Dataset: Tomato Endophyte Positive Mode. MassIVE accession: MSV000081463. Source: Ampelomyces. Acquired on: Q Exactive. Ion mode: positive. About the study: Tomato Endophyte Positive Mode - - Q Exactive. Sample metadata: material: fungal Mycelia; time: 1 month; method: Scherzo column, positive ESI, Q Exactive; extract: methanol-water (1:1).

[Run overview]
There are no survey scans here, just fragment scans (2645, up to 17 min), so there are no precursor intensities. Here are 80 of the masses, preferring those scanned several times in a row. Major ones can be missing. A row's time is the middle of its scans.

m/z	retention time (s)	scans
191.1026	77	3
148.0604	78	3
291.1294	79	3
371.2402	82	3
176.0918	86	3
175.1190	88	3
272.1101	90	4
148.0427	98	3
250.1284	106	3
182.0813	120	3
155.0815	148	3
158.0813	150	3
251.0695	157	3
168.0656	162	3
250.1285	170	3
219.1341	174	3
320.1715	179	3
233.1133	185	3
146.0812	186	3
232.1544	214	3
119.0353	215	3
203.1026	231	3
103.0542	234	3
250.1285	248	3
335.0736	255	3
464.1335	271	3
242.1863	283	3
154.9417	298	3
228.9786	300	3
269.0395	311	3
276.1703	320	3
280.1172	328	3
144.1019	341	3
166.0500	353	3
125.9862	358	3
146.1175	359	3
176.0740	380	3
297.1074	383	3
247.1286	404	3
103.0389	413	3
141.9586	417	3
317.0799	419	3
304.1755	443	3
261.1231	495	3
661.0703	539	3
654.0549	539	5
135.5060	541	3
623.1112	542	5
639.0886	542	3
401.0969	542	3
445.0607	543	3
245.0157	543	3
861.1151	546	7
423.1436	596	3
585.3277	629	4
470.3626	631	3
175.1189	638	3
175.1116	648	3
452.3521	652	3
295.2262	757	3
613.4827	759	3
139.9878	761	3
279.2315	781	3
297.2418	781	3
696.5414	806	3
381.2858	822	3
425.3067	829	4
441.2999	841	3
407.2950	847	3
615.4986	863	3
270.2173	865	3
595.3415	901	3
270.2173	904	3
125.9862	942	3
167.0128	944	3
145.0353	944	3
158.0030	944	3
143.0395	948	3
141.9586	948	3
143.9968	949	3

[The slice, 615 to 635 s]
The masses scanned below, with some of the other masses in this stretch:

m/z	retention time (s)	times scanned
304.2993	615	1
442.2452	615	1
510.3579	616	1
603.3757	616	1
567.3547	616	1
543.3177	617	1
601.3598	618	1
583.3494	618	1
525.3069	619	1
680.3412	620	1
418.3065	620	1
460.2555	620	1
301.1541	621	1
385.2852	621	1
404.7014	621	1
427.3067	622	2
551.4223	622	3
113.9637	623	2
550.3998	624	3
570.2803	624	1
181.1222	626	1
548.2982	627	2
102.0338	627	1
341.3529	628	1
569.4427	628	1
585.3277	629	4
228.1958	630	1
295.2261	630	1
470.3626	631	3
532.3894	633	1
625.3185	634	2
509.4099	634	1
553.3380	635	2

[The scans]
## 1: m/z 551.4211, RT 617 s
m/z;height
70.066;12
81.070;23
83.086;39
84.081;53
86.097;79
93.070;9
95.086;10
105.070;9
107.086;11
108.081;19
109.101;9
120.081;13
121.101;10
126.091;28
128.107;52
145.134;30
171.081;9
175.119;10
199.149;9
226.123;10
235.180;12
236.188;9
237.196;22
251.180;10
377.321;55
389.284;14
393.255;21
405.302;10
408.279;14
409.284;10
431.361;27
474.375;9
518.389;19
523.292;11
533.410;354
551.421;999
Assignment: Best formula C35H54N2O3 as [M+H]+; not identified further.
Peaks: 81.070: C6H9+; 83.086: C6H11+; 84.081: C5H10N+; 86.097: C5H12N+; 108.081: C7H10N+; 126.091: C7H12NO+; 128.107: C7H14NO+; 145.134: C7H17N2O+; 237.196: C14H25N2O+; 377.321: C28H41+; 393.255: C25H33N2O2+; 533.410: C35H53N2O2+ (loss of H2O); 551.421: C35H55N2O3+ (precursor)

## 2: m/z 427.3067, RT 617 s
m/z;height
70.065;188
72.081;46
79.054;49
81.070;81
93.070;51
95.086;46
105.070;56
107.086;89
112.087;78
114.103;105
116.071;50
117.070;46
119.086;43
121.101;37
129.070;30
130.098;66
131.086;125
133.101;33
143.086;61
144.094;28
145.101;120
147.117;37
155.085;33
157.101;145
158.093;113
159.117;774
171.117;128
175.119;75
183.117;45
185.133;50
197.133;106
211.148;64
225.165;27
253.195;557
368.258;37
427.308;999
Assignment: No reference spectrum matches. Candidate ion formulas, none certain: C25H39N4O2+ 0.84. If right, neutral C25H38N4O2, [M+H]+. Under C25H39N4O2+: fragments: 368.258 C24H34NO2+, 253.195 C19H25+, 211.148 C16H19+, 197.133 C15H17+, 185.133 C14H17+, 183.117 C14H15+, 175.119 C6H15N4O2+, 171.117 C13H15+, 159.117 C12H15+, 158.093 C6H12N3O2+, 157.101 C12H13+, 155.085 C12H11+, 147.117 C11H15+, 145.101 C11H13+, 143.086 C11H11+, 133.101 C10H13+, 131.086 C10H11+, 130.098 C5H12N3O+, 121.101 C9H13+, 119.086 C9H11+, 117.070 C9H9+, 116.071 C5H10NO2+, 114.103 C5H12N3+, 112.087 C5H10N3+, 107.086 C8H11+, 105.070 C8H9+, 95.086 C7H11+, 93.070 C7H9+, 81.070 C6H9+, 79.054 C6H7+, 72.081 C4H10N+, 70.065 C4H8N+.

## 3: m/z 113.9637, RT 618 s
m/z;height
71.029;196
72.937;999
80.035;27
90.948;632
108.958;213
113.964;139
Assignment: Probably not a sample metabolite as such: iron adduct ion, FeC2H4NO+. Estimated probability 0.97.

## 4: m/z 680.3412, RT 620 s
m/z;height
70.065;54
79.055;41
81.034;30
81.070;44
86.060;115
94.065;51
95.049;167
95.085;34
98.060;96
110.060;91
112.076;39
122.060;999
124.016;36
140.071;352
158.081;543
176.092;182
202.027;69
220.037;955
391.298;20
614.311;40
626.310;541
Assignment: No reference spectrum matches. Candidate ion formulas, none certain: C38H50NO10+ 0.22. Neutral losses: 3 H2O to 626.310. Small ions: 158.081 C7H12NO3+, 140.071 C7H10NO2+, 122.060 C7H8NO+, 110.060 C6H8NO+, 98.060 C5H8NO+, 95.049 C6H7O+, 94.065 C6H8N+, 86.060 C4H8NO+, 70.065 C4H8N+.

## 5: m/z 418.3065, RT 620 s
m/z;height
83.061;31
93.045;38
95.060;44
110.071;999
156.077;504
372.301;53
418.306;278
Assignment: Ion C24H40N3O3+, likely [M+H]+ of C24H39N3O3; structure open. Estimated probability 0.99. Class: Carboxylic acids and derivatives.
Peaks: 95.060: C5H7N2+; 110.071: C5H8N3+; 156.077: C6H10N3O2+; 372.301: C23H38N3O+ (loss of CH2O2); 418.306: C24H40N3O3+ (precursor)

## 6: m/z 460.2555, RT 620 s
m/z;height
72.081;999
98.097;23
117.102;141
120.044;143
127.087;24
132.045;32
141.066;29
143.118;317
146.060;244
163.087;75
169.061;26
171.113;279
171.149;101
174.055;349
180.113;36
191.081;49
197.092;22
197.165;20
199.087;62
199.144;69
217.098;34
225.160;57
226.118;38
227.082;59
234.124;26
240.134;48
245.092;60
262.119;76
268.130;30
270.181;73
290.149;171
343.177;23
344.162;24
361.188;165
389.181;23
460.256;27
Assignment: Ion C23H34N5O5+, likely [M+H]+ of C23H33N5O5; structure open. Estimated probability 0.79.
Peaks: 72.081: C4H10N+; 117.102: C5H13N2O+; 120.044: C7H6NO+; 143.118: C7H15N2O+; 146.060: C9H8NO+; 163.087: C9H11N2O+; 171.113: C8H15N2O2+; 171.149: C9H19N2O+; 174.055: C10H8NO2+; 191.081: C10H11N2O2+; 199.087: C12H11N2O+; 199.144: C10H19N2O2+; 225.160: C12H21N2O2+; 227.082: C13H11N2O2+; 240.134: C11H18N3O3+; 245.092: C13H13N2O3+; 262.119: C13H16N3O3+; 270.181: C13H24N3O3+; 290.149: C15H20N3O3+; 361.188: C18H25N4O4+ (loss of C5H9NO); 460.256: C23H34N5O5+ (precursor)
Chance of each structure for C23H33N5O5 [M+H]+: CC1NC(=O)C(CC(=O)c2ccccc2N)NC(=O)C(C(C)C)NC(=O)C(C(C)C)NC1=O (in silico) (12%); none of these (88%)

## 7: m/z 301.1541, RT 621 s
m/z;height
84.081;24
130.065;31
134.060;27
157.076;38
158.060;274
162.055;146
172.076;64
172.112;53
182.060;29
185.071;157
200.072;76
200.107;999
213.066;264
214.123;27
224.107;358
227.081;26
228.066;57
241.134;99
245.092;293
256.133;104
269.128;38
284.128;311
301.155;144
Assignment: Formula only (level 4): C17H20N2O3, [M+H]+.
Peaks: 158.060: C10H8NO+; 162.055: C9H8NO2+; 172.076: C11H10NO+; 172.112: C12H14N+; 185.071: C11H9N2O+; 200.107: C13H14NO+; 213.066: C12H9N2O2+ (loss of C5H12O); 224.107: C15H14NO+ (loss of C2H7NO2); 228.066: C13H10NO3+ (loss of C4H11N); 241.134: C15H17N2O+ (loss of C2H4O2); 245.092: C13H13N2O3+ (loss of C4H8); 256.133: C16H18NO2+ (loss of CH3NO); 284.128: C17H18NO3+ (loss of NH3); 301.155: C17H21N2O3+ (precursor)

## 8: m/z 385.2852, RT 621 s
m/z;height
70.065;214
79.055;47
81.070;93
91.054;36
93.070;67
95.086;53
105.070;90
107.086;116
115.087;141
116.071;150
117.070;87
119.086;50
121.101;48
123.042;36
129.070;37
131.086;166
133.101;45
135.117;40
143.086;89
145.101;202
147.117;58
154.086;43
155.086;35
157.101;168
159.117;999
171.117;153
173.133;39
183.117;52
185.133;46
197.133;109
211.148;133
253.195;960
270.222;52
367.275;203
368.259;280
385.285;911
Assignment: Ion formula C24H37N2O2+; adduct and structure open. Estimated probability 0.93.
Peaks: 70.065: C4H8N+; 79.055: C6H7+; 81.070: C6H9+; 93.070: C7H9+; 95.086: C7H11+; 105.070: C8H9+; 107.086: C8H11+; 115.087: C5H11N2O+; 116.071: C5H10NO2+; 117.070: C9H9+; 119.086: C9H11+; 121.101: C9H13+; 131.086: C10H11+; 133.101: C10H13+; 135.117: C10H15+; 143.086: C11H11+; 145.101: C11H13+; 147.117: C11H15+; 154.086: C8H12NO2+; 157.101: C12H13+; 159.117: C12H15+; 171.117: C13H15+; 183.117: C14H15+; 185.133: C14H17+; 197.133: C15H17+; 211.148: C16H19+; 253.195: C19H25+; 270.222: C19H28N+; 367.275: C24H35N2O+ (loss of H2O); 368.259: C24H34NO2+ (loss of NH3); 385.285: C24H37N2O2+ (precursor)

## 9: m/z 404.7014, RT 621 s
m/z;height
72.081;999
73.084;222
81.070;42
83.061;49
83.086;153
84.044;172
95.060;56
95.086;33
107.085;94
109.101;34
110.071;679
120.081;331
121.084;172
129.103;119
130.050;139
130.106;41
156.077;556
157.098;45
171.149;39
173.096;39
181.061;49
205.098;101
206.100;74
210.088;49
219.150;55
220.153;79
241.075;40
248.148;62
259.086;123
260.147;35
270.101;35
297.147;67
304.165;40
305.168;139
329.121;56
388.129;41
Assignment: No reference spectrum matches. No confident formula. Small ions: 156.077 C6H10N3O2+, 130.050 C5H8NO3+, 129.103 C6H13N2O+, 120.081 C8H10N+, 110.071 C5H8N3+, 107.085 C8H11+, 95.060 C5H7N2+, 84.044 C4H6NO+, 83.086 C6H11+, 72.081 C4H10N+. Commonly read as 120.081 (phenylalanine immonium), 110.071 (histidine immonium), 84.044 (glutamate or glutamine fragment), though other structures fit.

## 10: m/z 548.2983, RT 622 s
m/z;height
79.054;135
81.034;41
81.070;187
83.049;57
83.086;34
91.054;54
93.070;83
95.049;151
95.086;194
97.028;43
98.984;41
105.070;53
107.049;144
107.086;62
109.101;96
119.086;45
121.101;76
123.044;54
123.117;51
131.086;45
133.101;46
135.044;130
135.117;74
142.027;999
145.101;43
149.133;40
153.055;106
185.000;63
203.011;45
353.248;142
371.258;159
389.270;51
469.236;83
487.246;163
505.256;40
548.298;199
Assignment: [M+H]+ of C26H46NO9P, probably AKML D, CC1CCCC=CCCCCCCCCC(O)C(O)C2OC2C(OP(=O)(O)OCCN)CC=CC(=O)O1. Estimated probability 0.73.
Peaks: 79.054: C6H7+; 81.034: C5H5O+; 81.070: C6H9+; 83.049: C5H7O+; 91.054: C7H7+; 93.070: C7H9+; 95.049: C6H7O+; 95.086: C7H11+; 97.028: C5H5O2+; 98.984: H4O4P+; 105.070: C8H9+; 107.049: C7H7O+; 107.086: C8H11+; 109.101: C8H13+; 119.086: C9H11+; 121.101: C9H13+; 123.044: C7H7O2+; 123.117: C9H15+; 131.086: C10H11+; 133.101: C10H13+; 135.044: C8H7O2+; 135.117: C10H15+; 142.027: C2H9NO4P+; 145.101: C11H13+; 149.133: C11H17+; 153.055: C8H9O3+; 185.000: C7H6O4P+; 203.011: C7H8O5P+; 353.248: C24H33O2+; 371.258: C24H35O3+; 389.270: C24H37O4+; 469.236: C24H38O7P+; 487.246: C24H40O8P+ (loss of C2H7NO); 505.256: C24H42O9P+ (loss of C2H5N); 548.298: C26H47NO9P+ (precursor)
Chance of each structure for C26H46NO9P [M+H]+: AKML D, CC1CCCC=CCCCCCCCCC(O)C(O)C2OC2C(OP(=O)(O)OCCN)CC=CC(=O)O1 (73%); none of these (27%)

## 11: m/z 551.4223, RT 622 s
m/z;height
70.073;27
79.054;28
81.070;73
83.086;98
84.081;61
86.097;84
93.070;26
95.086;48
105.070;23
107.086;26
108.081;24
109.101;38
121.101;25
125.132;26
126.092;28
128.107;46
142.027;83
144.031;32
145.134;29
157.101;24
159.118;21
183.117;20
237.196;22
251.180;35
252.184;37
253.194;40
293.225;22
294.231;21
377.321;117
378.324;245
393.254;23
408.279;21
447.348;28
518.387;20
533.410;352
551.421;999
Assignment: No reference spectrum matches. Candidate ion formulas, none certain: C35H55N2O3+ 0.52. If right, neutral C35H54N2O3, [M+H]+. Under C35H55N2O3+: peaks explained: 533.410 C35H53N2O2+, 393.254 C25H33N2O2+, 377.321 C28H41+, 253.194 C19H25+, 251.180 C19H23+, 237.196 C14H25N2O+, 183.117 C14H15+, 159.118 C12H15+, 157.101 C12H13+, 145.134 C7H17N2O+, 128.107 C7H14NO+, 126.092 C7H12NO+, 125.132 C9H17+, 121.101 C9H13+, 109.101 C8H13+, 108.081 C7H10N+, 107.086 C8H11+, 105.070 C8H9+, 95.086 C7H11+, 93.070 C7H9+, 86.097 C5H12N+, 84.081 C5H10N+, 83.086 C6H11+, 81.070 C6H9+, 79.054 C6H7+. Neutral losses: H2O to 533.410.

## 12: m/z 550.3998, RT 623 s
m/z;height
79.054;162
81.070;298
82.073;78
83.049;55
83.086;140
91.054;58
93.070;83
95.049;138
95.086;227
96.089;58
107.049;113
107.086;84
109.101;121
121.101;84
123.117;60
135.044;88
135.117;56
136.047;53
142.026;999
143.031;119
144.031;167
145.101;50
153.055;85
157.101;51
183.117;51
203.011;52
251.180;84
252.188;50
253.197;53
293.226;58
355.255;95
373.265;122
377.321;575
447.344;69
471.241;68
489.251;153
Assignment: Ion formula probably C34H52N3O3+. A better scan would help confirm this. Estimated probability 0.77.
Peaks: 79.054: C6H7+; 81.070: C6H9+; 83.049: C5H7O+; 83.086: C6H11+; 91.054: C7H7+; 93.070: C7H9+; 95.049: C6H7O+; 95.086: C7H11+; 107.049: C7H7O+; 107.086: C8H11+; 109.101: C8H13+; 121.101: C9H13+; 123.117: C9H15+; 135.044: C8H7O2+; 135.117: C10H15+; 145.101: C11H13+; 153.055: C8H9O3+; 157.101: C12H13+; 183.117: C14H15+; 251.180: C19H23+; 293.226: C22H29+; 373.265: C26H33N2+; 377.321: C28H41+

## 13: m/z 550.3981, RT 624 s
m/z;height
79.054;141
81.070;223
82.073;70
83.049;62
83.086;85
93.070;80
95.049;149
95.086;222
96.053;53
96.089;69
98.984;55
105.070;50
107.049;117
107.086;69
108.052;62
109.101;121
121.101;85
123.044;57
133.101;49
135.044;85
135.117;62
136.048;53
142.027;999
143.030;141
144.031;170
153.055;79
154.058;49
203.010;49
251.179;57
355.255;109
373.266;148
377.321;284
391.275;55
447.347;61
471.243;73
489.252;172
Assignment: Ion formula probably C34H52N3O3+. A better scan would help confirm this.

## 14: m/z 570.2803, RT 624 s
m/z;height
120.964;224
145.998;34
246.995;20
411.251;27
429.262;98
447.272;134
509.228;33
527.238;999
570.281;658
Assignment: Comes out with scan 10, and the two masses fit one molecule, C26H46NO9P, as [M+H]+ there and [M+Na]+ here. So this ion is probably C26H46NNaO9P+.
Peaks: 527.238: C24H41NaO9P+ (loss of C2H5N); 570.281: C26H46NNaO9P+ (precursor)
Chance of each structure for C26H46NO9P [M+Na]+: AKML D, CC1CCCC=CCCCCCCCCC(O)C(O)C2OC2C(OP(=O)(O)OCCN)CC=CC(=O)O1 (43%); none of these (57%)

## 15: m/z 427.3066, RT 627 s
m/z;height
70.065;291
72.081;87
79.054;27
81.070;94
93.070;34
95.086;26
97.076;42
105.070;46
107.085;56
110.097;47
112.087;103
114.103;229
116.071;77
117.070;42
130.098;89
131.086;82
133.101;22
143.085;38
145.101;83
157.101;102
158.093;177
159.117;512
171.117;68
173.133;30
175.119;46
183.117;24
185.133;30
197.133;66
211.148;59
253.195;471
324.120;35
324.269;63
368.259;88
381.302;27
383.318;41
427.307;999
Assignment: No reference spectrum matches. Candidate ion formulas, none certain: C25H39N4O2+ 0.84. If right, neutral C25H38N4O2, [M+H]+. Under C25H39N4O2+: peaks explained: 383.318 C24H39N4+, 381.302 C24H37N4+, 368.259 C24H34NO2+, 324.269 C23H34N+, 253.195 C19H25+, 211.148 C16H19+, 197.133 C15H17+, 185.133 C14H17+, 183.117 C14H15+, 175.119 C6H15N4O2+, 173.133 C13H17+, 171.117 C13H15+, 159.117 C12H15+, 158.093 C6H12N3O2+, 157.101 C12H13+, 145.101 C11H13+, 143.085 C11H11+, 133.101 C10H13+, 131.086 C10H11+, 130.098 C5H12N3O+, 117.070 C9H9+, 116.071 C5H10NO2+, 114.103 C5H12N3+, 112.087 C5H10N3+, 110.097 C7H12N+, 107.085 C8H11+, 105.070 C8H9+, 97.076 C5H9N2+, 95.086 C7H11+, 93.070 C7H9+, 81.070 C6H9+, 79.054 C6H7+, 72.081 C4H10N+, 70.065 C4H8N+.

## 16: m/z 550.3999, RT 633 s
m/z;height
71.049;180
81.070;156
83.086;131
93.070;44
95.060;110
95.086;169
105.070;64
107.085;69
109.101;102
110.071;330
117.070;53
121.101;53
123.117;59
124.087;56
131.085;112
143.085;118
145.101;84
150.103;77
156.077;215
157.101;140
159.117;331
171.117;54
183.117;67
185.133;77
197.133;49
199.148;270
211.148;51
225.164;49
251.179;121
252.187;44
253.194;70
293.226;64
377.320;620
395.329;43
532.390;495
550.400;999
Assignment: Ion formula probably C34H52N3O3+. Estimated probability 0.80.
Peaks: 71.049: C4H7O+; 81.070: C6H9+; 83.086: C6H11+; 93.070: C7H9+; 95.060: C5H7N2+; 95.086: C7H11+; 105.070: C8H9+; 107.085: C8H11+; 109.101: C8H13+; 110.071: C5H8N3+; 117.070: C9H9+; 121.101: C9H13+; 123.117: C9H15+; 124.087: C6H10N3+; 131.085: C10H11+; 143.085: C11H11+; 145.101: C11H13+; 150.103: C8H12N3+; 156.077: C6H10N3O2+; 157.101: C12H13+; 159.117: C12H15+; 171.117: C13H15+; 183.117: C14H15+; 185.133: C14H17+; 197.133: C15H17+; 199.148: C15H19+; 211.148: C16H19+; 225.164: C17H21+; 251.179: C19H23+; 253.194: C19H25+; 293.226: C22H29+; 377.320: C28H41+; 395.329: C23H43N2O3+; 532.390: C34H50N3O2+ (loss of H2O); 550.400: C34H52N3O3+ (precursor)

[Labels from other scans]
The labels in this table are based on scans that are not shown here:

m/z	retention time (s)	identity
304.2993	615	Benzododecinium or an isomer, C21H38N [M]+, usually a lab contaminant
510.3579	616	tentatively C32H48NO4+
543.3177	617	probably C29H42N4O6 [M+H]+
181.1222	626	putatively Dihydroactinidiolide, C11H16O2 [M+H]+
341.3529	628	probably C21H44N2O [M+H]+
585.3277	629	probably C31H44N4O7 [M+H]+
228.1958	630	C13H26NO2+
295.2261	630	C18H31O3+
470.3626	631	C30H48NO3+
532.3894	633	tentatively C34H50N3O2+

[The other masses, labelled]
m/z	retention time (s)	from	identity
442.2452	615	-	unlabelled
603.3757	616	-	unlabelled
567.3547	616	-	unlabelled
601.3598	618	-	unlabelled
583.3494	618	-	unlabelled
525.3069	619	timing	probably [M+H-H2O]+ of the molecule that gives 543.3177 (C29H42N4O6)
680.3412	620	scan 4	unlabelled
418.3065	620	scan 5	probably C24H39N3O3 [M+H]+
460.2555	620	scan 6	probably C23H33N5O5 [M+H]+
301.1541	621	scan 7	probably C17H20N2O3 [M+H]+
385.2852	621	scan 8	C24H37N2O2+
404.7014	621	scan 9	unlabelled
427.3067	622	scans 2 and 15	unlabelled
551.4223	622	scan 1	probably C35H54N2O3 [M+H]+
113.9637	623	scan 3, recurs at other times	probably an iron adduct ion (perhaps background, or a peak's tail)
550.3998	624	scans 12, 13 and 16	tentatively C34H52N3O3+
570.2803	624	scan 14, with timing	probably [M+Na]+ of the molecule that gives 548.2982 (likely AKML D)
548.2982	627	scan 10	likely AKML D, C26H46NO9P [M+H]+
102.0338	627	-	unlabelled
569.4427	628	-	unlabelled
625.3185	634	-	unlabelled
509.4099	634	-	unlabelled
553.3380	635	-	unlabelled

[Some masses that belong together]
- At 617 s, 2 masses probably come from one molecule, C29H42N4O6: 543.3177 [M+H]+ and 525.3069 [M+H-H2O]+.
- At 627 s, 2 masses probably come from one molecule, likely AKML D (C26H46NO9P): 548.2982 [M+H]+ and 570.2803 [M+Na]+.